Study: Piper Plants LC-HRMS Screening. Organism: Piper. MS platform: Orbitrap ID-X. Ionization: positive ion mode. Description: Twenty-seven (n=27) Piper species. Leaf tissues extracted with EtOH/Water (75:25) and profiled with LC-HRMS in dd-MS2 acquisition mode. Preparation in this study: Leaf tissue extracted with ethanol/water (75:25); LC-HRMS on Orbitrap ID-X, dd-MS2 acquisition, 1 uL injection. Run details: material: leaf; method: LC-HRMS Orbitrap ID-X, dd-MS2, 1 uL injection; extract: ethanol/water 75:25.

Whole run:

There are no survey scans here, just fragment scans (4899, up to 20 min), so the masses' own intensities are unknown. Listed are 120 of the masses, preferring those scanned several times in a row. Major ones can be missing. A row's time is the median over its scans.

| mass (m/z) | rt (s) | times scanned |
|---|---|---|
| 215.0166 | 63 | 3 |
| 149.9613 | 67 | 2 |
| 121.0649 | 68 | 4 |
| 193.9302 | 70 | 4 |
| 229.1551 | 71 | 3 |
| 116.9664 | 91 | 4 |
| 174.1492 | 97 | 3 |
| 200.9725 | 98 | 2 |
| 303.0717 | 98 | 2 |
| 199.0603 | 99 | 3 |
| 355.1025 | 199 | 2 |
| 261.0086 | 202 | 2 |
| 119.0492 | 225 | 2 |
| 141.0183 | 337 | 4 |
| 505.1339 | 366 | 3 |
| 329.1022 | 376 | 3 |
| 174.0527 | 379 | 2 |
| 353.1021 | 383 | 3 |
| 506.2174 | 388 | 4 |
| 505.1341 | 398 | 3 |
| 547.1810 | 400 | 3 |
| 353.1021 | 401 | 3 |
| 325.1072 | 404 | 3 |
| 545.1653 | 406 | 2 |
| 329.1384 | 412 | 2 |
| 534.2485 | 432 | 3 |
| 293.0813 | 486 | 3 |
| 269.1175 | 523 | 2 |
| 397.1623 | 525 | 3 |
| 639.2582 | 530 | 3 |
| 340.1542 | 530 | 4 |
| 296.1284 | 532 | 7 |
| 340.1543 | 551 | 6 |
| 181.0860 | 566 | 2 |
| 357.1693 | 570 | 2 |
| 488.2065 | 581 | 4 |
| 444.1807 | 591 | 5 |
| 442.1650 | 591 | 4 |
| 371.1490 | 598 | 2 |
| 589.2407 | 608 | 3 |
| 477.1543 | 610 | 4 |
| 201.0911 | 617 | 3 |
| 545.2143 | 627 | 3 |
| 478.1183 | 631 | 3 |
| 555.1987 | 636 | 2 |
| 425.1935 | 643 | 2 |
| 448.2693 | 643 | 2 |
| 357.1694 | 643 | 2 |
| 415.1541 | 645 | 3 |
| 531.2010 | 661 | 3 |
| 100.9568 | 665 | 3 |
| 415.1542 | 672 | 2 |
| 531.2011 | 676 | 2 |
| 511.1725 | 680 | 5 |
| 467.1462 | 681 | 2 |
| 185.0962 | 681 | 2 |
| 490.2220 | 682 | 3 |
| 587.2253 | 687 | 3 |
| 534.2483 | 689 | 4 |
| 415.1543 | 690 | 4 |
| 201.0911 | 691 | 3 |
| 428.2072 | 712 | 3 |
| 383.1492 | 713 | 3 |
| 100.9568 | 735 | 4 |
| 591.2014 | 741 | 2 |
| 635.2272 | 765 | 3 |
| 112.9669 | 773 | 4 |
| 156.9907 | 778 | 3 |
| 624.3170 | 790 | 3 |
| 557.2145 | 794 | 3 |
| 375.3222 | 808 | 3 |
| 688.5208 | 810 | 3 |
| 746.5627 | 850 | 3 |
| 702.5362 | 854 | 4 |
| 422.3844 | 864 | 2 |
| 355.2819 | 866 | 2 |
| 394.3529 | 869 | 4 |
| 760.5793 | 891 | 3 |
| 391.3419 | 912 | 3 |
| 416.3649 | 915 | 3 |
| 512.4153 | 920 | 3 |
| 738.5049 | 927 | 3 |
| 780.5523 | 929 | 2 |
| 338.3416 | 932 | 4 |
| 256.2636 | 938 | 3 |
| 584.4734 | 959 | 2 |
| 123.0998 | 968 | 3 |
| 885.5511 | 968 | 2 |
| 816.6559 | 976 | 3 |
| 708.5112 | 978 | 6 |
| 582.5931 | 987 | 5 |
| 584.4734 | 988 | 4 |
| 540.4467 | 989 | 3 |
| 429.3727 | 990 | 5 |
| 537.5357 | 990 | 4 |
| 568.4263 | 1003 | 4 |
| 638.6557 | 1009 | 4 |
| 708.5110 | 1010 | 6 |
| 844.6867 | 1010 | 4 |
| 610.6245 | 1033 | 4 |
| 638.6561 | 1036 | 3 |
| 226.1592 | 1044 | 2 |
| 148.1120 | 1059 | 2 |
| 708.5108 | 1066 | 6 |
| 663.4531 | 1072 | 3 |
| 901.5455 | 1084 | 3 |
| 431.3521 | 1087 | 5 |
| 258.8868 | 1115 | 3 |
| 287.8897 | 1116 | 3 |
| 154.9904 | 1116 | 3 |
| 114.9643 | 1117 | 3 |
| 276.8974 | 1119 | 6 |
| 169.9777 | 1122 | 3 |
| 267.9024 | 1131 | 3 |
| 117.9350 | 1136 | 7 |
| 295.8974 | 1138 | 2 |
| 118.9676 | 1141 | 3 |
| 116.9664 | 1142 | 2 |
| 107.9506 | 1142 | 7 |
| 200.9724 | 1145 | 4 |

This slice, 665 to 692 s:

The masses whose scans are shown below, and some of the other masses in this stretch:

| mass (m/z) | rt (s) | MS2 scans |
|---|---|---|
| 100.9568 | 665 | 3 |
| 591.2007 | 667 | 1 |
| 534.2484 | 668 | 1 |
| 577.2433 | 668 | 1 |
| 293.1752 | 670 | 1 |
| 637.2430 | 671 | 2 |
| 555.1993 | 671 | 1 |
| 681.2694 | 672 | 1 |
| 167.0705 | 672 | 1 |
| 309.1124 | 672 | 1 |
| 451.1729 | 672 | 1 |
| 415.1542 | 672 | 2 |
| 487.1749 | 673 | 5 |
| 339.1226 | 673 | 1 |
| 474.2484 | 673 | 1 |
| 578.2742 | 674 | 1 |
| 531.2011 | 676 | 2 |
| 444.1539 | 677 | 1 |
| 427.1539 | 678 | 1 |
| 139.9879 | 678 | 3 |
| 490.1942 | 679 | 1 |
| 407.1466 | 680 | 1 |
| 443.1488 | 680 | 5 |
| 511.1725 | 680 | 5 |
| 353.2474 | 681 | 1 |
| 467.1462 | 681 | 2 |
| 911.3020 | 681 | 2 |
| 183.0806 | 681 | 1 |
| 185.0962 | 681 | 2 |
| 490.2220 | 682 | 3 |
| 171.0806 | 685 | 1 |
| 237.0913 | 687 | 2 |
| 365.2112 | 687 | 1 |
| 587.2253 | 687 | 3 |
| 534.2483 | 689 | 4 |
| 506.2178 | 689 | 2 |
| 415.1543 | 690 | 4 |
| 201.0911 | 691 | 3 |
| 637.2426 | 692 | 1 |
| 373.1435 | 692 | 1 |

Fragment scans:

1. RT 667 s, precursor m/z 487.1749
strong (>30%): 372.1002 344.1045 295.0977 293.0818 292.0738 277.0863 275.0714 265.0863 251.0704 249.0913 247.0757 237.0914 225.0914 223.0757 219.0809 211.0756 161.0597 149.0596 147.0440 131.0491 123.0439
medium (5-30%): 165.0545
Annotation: Fragments with one fitting formula: 123.0439 C7H7O2+.

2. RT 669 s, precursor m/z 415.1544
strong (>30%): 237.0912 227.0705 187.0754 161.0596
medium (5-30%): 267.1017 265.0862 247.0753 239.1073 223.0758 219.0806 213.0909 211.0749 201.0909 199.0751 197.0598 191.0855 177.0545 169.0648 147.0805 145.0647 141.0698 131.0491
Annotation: Best ion formula, uncertain: C26H23O5+.
Fragment ions: 131.0491 = C9H7O+ | 141.0698 = C11H9+ | 145.0647 = C10H9O+ | 147.0805 = C10H11O+ | 161.0596 = C10H9O2+ | 169.0648 = C12H9O+ | 177.0545 = C10H9O3+ | 187.0754 = C12H11O2+ | 191.0855 = C15H11+ | 197.0598 = C13H9O2+ | 199.0751 = C13H11O2+ | 201.0909 = C13H13O2+ | 211.0749 = C14H11O2+ | 213.0909 = C14H13O2+ | 219.0806 = C16H11O+ | 223.0758 = C15H11O2+ | 227.0705 = C14H11O3+ | 237.0912 = C16H13O2+ | 239.1073 = C16H15O2+ | 247.0753 = C17H11O2+ | 265.0862 = C17H13O3+ | 267.1017 = C17H15O3+

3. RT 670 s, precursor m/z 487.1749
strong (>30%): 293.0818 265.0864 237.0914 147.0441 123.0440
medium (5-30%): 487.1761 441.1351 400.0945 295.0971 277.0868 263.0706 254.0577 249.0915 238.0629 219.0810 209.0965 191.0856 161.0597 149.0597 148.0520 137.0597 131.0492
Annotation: Fragments with one fitting formula: 137.0597 C8H9O2+, 123.0440 C7H7O2+. Formula candidates: C24H32NaO7S+ 0.10.

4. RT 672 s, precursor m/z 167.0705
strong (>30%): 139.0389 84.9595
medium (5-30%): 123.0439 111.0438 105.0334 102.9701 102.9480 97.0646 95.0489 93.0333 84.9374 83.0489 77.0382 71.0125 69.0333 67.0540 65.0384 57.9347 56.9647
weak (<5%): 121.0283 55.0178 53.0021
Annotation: Ion C9H11O3+, likely [M+H]+ of C9H10O3; structure open.
Fragment ions: 53.0021 = C3HO+ | 65.0384 = C5H5+ | 67.0540 = C5H7+ | 69.0333 = C4H5O+ | 71.0125 = C3H3O2+ | 77.0382 = C6H5+ | 83.0489 = C5H7O+ | 93.0333 = C6H5O+ | 95.0489 = C6H7O+ | 97.0646 = C6H9O+ | 105.0334 = C7H5O+ | 111.0438 = C6H7O2+ | 121.0283 = C7H5O2+ | 123.0439 = C7H7O2+ | 139.0389 = C7H7O3+

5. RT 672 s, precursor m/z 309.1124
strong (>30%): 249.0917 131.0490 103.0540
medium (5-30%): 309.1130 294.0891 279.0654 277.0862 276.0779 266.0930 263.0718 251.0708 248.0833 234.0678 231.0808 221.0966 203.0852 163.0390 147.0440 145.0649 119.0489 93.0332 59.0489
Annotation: The ion is C19H17O4+.
Fragment ions: 59.0489 = C3H7O+ | 93.0332 = C6H5O+ | 103.0540 = C8H7+ | 119.0489 = C8H7O+ | 131.0490 = C9H7O+ | 145.0649 = C10H9O+ | 147.0440 = C9H7O2+ | 163.0390 = C9H7O3+ | 203.0852 = C16H11+ | 221.0966 = C16H13O+ | 231.0808 = C17H11O+ | 234.0678 = C16H10O2+• | 248.0833 = C17H12O2+• | 249.0917 = C17H13O2+ | 251.0708 = C16H11O3+ | 266.0930 = C17H14O3+• | 276.0779 = C18H12O3+• | 277.0862 = C18H13O3+ | 279.0654 = C17H11O4+ | 294.0891 = C18H14O4+• | 309.1130 = C19H17O4+ precursor

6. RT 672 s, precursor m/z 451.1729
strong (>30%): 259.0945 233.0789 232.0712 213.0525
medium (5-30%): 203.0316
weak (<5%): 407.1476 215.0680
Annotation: Formula candidates: C24H28NaO7+ 0.76; C21H32KO8+ 0.09. Top candidate: [M+Na]+ of C24H28O7. If C24H28NaO7+: peaks explained: 259.0945 C13H16NaO4+, 233.0789 C11H14NaO4+, 213.0525 C11H10NaO3+, 203.0316 C9H8NaO4+.

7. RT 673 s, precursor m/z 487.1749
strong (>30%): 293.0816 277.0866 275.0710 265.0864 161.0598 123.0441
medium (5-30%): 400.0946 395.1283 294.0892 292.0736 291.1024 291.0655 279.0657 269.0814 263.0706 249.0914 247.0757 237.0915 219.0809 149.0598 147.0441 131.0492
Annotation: Probably not a sample metabolite as such: calcium adduct ion, CaC17H37NO10S+.

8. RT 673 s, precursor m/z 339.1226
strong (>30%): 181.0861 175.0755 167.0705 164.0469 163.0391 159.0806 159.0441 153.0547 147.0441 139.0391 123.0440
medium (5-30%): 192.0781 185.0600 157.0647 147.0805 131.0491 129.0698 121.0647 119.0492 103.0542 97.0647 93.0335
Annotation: The ion is C20H19O5+. Class: Isoflavonoids.
Fragment ions: 93.0335 = C6H5O+ | 97.0647 = C6H9O+ | 103.0542 = C8H7+ | 119.0492 = C8H7O+ | 121.0647 = C8H9O+ | 123.0440 = C7H7O2+ | 129.0698 = C10H9+ | 131.0491 = C9H7O+ | 139.0391 = C7H7O3+ | 147.0441 = C9H7O2+ | 147.0805 = C10H11O+ | 153.0547 = C8H9O3+ | 157.0647 = C11H9O+ | 159.0441 = C10H7O2+ | 159.0806 = C11H11O+ | 163.0391 = C9H7O3+ | 164.0469 = C9H8O3+• | 167.0705 = C9H11O3+ | 175.0755 = C11H11O2+ | 181.0861 = C10H13O3+ | 185.0600 = C12H9O2+ | 192.0781 = C11H12O3+•

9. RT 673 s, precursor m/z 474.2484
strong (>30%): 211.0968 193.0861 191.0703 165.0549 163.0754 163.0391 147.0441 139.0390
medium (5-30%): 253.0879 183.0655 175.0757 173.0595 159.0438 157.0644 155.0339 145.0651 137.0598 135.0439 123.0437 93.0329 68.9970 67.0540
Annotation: Best ion formula, uncertain: C26H36NO7+.
Fragment ions: 67.0540 = C5H7+ | 68.9970 = C3HO2+ | 93.0329 = C6H5O+ | 123.0437 = C7H7O2+ | 135.0439 = C8H7O2+ | 137.0598 = C8H9O2+ | 139.0390 = C7H7O3+ | 145.0651 = C10H9O+ | 147.0441 = C9H7O2+ | 155.0339 = C7H7O4+ | 157.0644 = C11H9O+ | 159.0438 = C10H7O2+ | 163.0391 = C9H7O3+ | 163.0754 = C10H11O2+ | 165.0549 = C9H9O3+ | 173.0595 = C11H9O2+ | 175.0757 = C11H11O2+ | 183.0655 = C9H11O4+ | 191.0703 = C11H11O3+ | 193.0861 = C11H13O3+ | 211.0968 = C11H15O4+

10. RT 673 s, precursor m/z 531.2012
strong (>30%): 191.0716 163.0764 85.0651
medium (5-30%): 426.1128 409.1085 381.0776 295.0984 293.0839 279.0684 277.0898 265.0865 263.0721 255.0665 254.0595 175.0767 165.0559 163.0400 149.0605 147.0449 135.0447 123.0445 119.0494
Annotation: Fragments with one fitting formula: 123.0445 C7H7O2+, 85.0651 C5H9O+.

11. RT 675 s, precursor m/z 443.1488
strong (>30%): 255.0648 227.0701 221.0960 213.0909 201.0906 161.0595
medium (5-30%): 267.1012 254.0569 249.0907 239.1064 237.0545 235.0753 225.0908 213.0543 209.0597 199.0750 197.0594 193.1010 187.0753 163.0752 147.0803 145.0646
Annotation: [M+H]+ of C27H22O6; a weak lead is Mulberrofuran H, CC12C=C(c3c(O)cc(-c4cc5ccc(O)cc5o4)cc3O)CC(C1)c1ccc(O)cc1O2 or something close to it. Class: 2-arylbenzofuran flavonoids.
Fragment ions: 145.0646 = C10H9O+ | 147.0803 = C10H11O+ | 161.0595 = C10H9O2+ | 163.0752 = C10H11O2+ | 187.0753 = C12H11O2+ | 193.1010 = C15H13+ | 197.0594 = C13H9O2+ | 199.0750 = C13H11O2+ | 201.0906 = C13H13O2+ | 209.0597 = C14H9O2+ | 213.0543 = C13H9O3+ | 213.0909 = C14H13O2+ | 221.0960 = C16H13O+ | 225.0908 = C15H13O2+ | 227.0701 = C14H11O3+ | 235.0753 = C16H11O2+ | 237.0545 = C15H9O3+ | 239.1064 = C16H15O2+ | 249.0907 = C17H13O2+ | 254.0569 = C15H10O4+• | 255.0648 = C15H11O4+ | 267.1012 = C17H15O3+
Structure candidates for C27H22O6 [M+H]+, most likely first: 42% Mulberrofuran H, CC12C=C(c3c(O)cc(-c4cc5ccc(O)cc5o4)cc3O)CC(C1)c1ccc(O)cc1O2 | 58% none of these

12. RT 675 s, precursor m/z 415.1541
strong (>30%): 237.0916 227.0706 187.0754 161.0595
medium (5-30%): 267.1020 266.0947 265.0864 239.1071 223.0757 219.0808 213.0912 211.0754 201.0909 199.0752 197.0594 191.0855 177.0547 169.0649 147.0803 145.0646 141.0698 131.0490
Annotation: Best ion formula, uncertain: C26H23O5+.
Fragment ions: 131.0490 = C9H7O+ | 141.0698 = C11H9+ | 145.0646 = C10H9O+ | 147.0803 = C10H11O+ | 161.0595 = C10H9O2+ | 169.0649 = C12H9O+ | 177.0547 = C10H9O3+ | 187.0754 = C12H11O2+ | 191.0855 = C15H11+ | 197.0594 = C13H9O2+ | 199.0752 = C13H11O2+ | 201.0909 = C13H13O2+ | 211.0754 = C14H11O2+ | 213.0912 = C14H13O2+ | 219.0808 = C16H11O+ | 223.0757 = C15H11O2+ | 227.0706 = C14H11O3+ | 237.0916 = C16H13O2+ | 239.1071 = C16H15O2+ | 265.0864 = C17H13O3+ | 267.1020 = C17H15O3+

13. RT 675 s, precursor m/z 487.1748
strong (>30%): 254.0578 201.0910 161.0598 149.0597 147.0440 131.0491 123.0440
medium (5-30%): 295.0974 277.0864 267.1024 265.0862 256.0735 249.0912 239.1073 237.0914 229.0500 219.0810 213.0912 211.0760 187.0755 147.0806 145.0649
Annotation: Fragments with one fitting formula: 123.0440 C7H7O2+.

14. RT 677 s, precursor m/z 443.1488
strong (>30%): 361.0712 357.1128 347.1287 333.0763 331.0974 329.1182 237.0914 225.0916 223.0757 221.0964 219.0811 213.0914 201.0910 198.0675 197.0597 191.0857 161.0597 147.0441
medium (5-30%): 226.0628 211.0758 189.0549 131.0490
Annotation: [M+H]+ of C27H22O6; a weak lead is Mulberrofuran H, CC12C=C(c3c(O)cc(-c4cc5ccc(O)cc5o4)cc3O)CC(C1)c1ccc(O)cc1O2 or something close to it. A better scan would help confirm this.
Fragment ions: 131.0490 = C9H7O+ | 147.0441 = C9H7O2+ | 161.0597 = C10H9O2+ | 189.0549 = C11H9O3+ | 191.0857 = C15H11+ | 197.0597 = C13H9O2+ | 198.0675 = C13H10O2+• | 201.0910 = C13H13O2+ | 211.0758 = C14H11O2+ | 213.0914 = C14H13O2+ | 219.0811 = C16H11O+ | 221.0964 = C16H13O+ | 223.0757 = C15H11O2+ | 225.0916 = C15H13O2+ | 226.0628 = C14H10O3+• | 237.0914 = C16H13O2+ | 333.0763 = C20H13O5+ | 357.1128 = C23H17O4+ | 361.0712 = C21H13O6+
Structure candidates for C27H22O6 [M+H]+, most likely first: 30% Mulberrofuran H, CC12C=C(c3c(O)cc(-c4cc5ccc(O)cc5o4)cc3O)CC(C1)c1ccc(O)cc1O2 | 70% none of these

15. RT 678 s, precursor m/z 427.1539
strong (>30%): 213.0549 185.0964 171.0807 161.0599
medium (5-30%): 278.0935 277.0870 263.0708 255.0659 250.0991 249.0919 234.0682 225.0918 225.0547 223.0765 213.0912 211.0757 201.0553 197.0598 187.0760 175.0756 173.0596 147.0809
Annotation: Best ion formula, uncertain: C27H23O5+. Another ion of the same compound would help confirm this.
Fragment ions: 147.0809 = C10H11O+ | 161.0599 = C10H9O2+ | 171.0807 = C12H11O+ | 173.0596 = C11H9O2+ | 175.0756 = C11H11O2+ | 185.0964 = C13H13O+ | 187.0760 = C12H11O2+ | 197.0598 = C13H9O2+ | 201.0553 = C12H9O3+ | 211.0757 = C14H11O2+ | 213.0549 = C13H9O3+ | 213.0912 = C14H13O2+ | 225.0547 = C14H9O3+ | 234.0682 = C16H10O2+• | 250.0991 = C17H14O2+• | 255.0659 = C15H11O4+ | 263.0708 = C17H11O3+ | 278.0935 = C18H14O3+•

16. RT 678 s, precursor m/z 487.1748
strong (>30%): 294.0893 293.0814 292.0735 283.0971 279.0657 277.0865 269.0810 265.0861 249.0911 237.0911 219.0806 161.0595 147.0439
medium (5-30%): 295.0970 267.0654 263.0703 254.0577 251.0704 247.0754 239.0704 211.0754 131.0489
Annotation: Formula candidates: C29H27O7+ 0.77. If C29H27O7+: assigned ions: 295.0970 C18H15O4+, 293.0814 C18H13O4+, 283.0971 C17H15O4+, 279.0657 C17H11O4+, 277.0865 C18H13O3+, 269.0810 C16H13O4+, 267.0654 C16H11O4+, 265.0861 C17H13O3+, 263.0703 C17H11O3+, 251.0704 C16H11O3+, 249.0911 C17H13O2+, 247.0754 C17H11O2+, 239.0704 C15H11O3+, 237.0911 C16H13O2+, 219.0806 C16H11O+, 211.0754 C14H11O2+, 161.0595 C10H9O2+, 147.0439 C9H7O2+, 131.0489 C9H7O+.

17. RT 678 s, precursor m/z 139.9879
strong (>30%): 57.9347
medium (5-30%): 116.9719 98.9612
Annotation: Likely inorganic or metal-containing ion.

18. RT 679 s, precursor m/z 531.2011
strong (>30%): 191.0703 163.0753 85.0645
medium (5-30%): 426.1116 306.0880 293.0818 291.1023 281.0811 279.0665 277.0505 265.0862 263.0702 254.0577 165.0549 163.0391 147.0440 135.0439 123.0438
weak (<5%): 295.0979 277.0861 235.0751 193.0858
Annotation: Fragments with one fitting formula: 123.0438 C7H7O2+, 85.0645 C5H9O+.

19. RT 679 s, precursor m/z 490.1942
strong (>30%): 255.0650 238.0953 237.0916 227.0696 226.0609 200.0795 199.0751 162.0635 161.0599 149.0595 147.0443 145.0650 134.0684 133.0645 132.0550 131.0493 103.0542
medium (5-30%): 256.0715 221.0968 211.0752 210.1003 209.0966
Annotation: Fragments with one fitting formula: 103.0542 C8H7+.

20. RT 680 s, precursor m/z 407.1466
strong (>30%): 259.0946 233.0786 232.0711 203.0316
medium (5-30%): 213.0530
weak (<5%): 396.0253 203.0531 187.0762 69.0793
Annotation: Best ion formula, uncertain: C22H24NaO6+.
Fragment ions: 203.0316 = C9H8NaO4+ | 203.0531 = C6H12NaO6+ | 232.0711 = C11H13NaO4+• | 233.0786 = C11H14NaO4+ | 259.0946 = C13H16NaO4+

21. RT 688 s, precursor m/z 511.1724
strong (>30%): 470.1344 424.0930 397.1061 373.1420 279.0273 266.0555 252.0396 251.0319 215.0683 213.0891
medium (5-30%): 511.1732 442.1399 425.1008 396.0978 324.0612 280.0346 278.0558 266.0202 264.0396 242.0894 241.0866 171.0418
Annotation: Unassigned.

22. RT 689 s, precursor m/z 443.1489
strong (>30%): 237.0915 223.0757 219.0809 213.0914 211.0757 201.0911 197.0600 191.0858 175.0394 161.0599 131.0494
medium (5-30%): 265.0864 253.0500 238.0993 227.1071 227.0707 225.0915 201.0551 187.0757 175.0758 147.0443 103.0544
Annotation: Ion C27H23O6+, likely [M+H]+ of C27H22O6; structure open. Class: 2-arylbenzofuran flavonoids.
Fragment ions: 103.0544 = C8H7+ | 131.0494 = C9H7O+ | 147.0443 = C9H7O2+ | 161.0599 = C10H9O2+ | 175.0394 = C10H7O3+ | 175.0758 = C11H11O2+ | 187.0757 = C12H11O2+ | 191.0858 = C15H11+ | 197.0600 = C13H9O2+ | 201.0551 = C12H9O3+ | 201.0911 = C13H13O2+ | 211.0757 = C14H11O2+ | 213.0914 = C14H13O2+ | 219.0809 = C16H11O+ | 223.0757 = C15H11O2+ | 225.0915 = C15H13O2+ | 227.0707 = C14H11O3+ | 227.1071 = C15H15O2+ | 237.0915 = C16H13O2+ | 238.0993 = C16H14O2+• | 253.0500 = C15H9O4+ | 265.0864 = C17H13O3+
Structure candidates for C27H22O6 [M+H]+, most likely first: 60% Mulberrofuran H, CC12C=C(c3c(O)cc(-c4cc5ccc(O)cc5o4)cc3O)CC(C1)c1ccc(O)cc1O2 | 40% none of these

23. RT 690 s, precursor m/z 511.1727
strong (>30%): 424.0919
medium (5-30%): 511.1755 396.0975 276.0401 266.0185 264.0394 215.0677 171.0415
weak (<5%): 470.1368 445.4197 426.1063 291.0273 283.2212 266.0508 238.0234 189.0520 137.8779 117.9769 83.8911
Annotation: No confident match or formula.

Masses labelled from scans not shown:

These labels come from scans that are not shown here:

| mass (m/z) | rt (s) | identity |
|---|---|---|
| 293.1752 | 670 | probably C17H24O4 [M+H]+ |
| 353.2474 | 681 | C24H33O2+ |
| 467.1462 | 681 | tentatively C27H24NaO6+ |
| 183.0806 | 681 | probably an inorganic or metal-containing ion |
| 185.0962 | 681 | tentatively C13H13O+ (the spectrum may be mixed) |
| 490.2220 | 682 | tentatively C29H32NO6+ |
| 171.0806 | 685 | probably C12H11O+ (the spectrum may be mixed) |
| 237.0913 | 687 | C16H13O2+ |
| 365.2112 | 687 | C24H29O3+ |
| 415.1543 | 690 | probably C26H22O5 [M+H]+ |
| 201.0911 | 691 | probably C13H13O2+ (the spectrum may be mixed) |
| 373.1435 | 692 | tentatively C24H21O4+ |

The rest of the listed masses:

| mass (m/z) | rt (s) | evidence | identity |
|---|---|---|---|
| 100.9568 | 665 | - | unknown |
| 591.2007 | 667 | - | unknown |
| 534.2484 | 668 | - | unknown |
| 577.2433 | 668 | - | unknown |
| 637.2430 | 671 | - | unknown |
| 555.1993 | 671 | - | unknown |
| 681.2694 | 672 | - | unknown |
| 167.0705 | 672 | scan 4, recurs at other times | probably C9H10O3 [M+H]+ (perhaps background, or a peak's tail) |
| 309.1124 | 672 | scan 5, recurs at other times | C19H17O4+ (perhaps background, or a peak's tail) |
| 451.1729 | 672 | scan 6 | unknown |
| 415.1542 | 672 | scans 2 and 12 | tentatively C26H23O5+ |
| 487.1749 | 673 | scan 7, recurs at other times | probably a calcium adduct ion (perhaps background, or a peak's tail) |
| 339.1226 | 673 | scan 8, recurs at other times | C20H19O5+ (perhaps background, or a peak's tail) |
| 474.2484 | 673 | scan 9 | tentatively C26H36NO7+ |
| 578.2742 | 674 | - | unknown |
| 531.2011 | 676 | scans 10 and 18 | unknown |
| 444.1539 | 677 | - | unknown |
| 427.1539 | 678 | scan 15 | tentatively C27H23O5+ |
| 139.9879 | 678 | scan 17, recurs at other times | probably an inorganic or metal-containing ion (perhaps background, or a peak's tail) |
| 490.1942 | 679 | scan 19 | unknown |
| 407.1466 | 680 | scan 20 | tentatively C22H24NaO6+ |
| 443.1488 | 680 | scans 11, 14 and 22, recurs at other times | tentatively Mulberrofuran H or an isomer, C27H22O6 [M+H]+ (perhaps background, or a peak's tail) |
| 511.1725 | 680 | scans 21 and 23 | unknown |
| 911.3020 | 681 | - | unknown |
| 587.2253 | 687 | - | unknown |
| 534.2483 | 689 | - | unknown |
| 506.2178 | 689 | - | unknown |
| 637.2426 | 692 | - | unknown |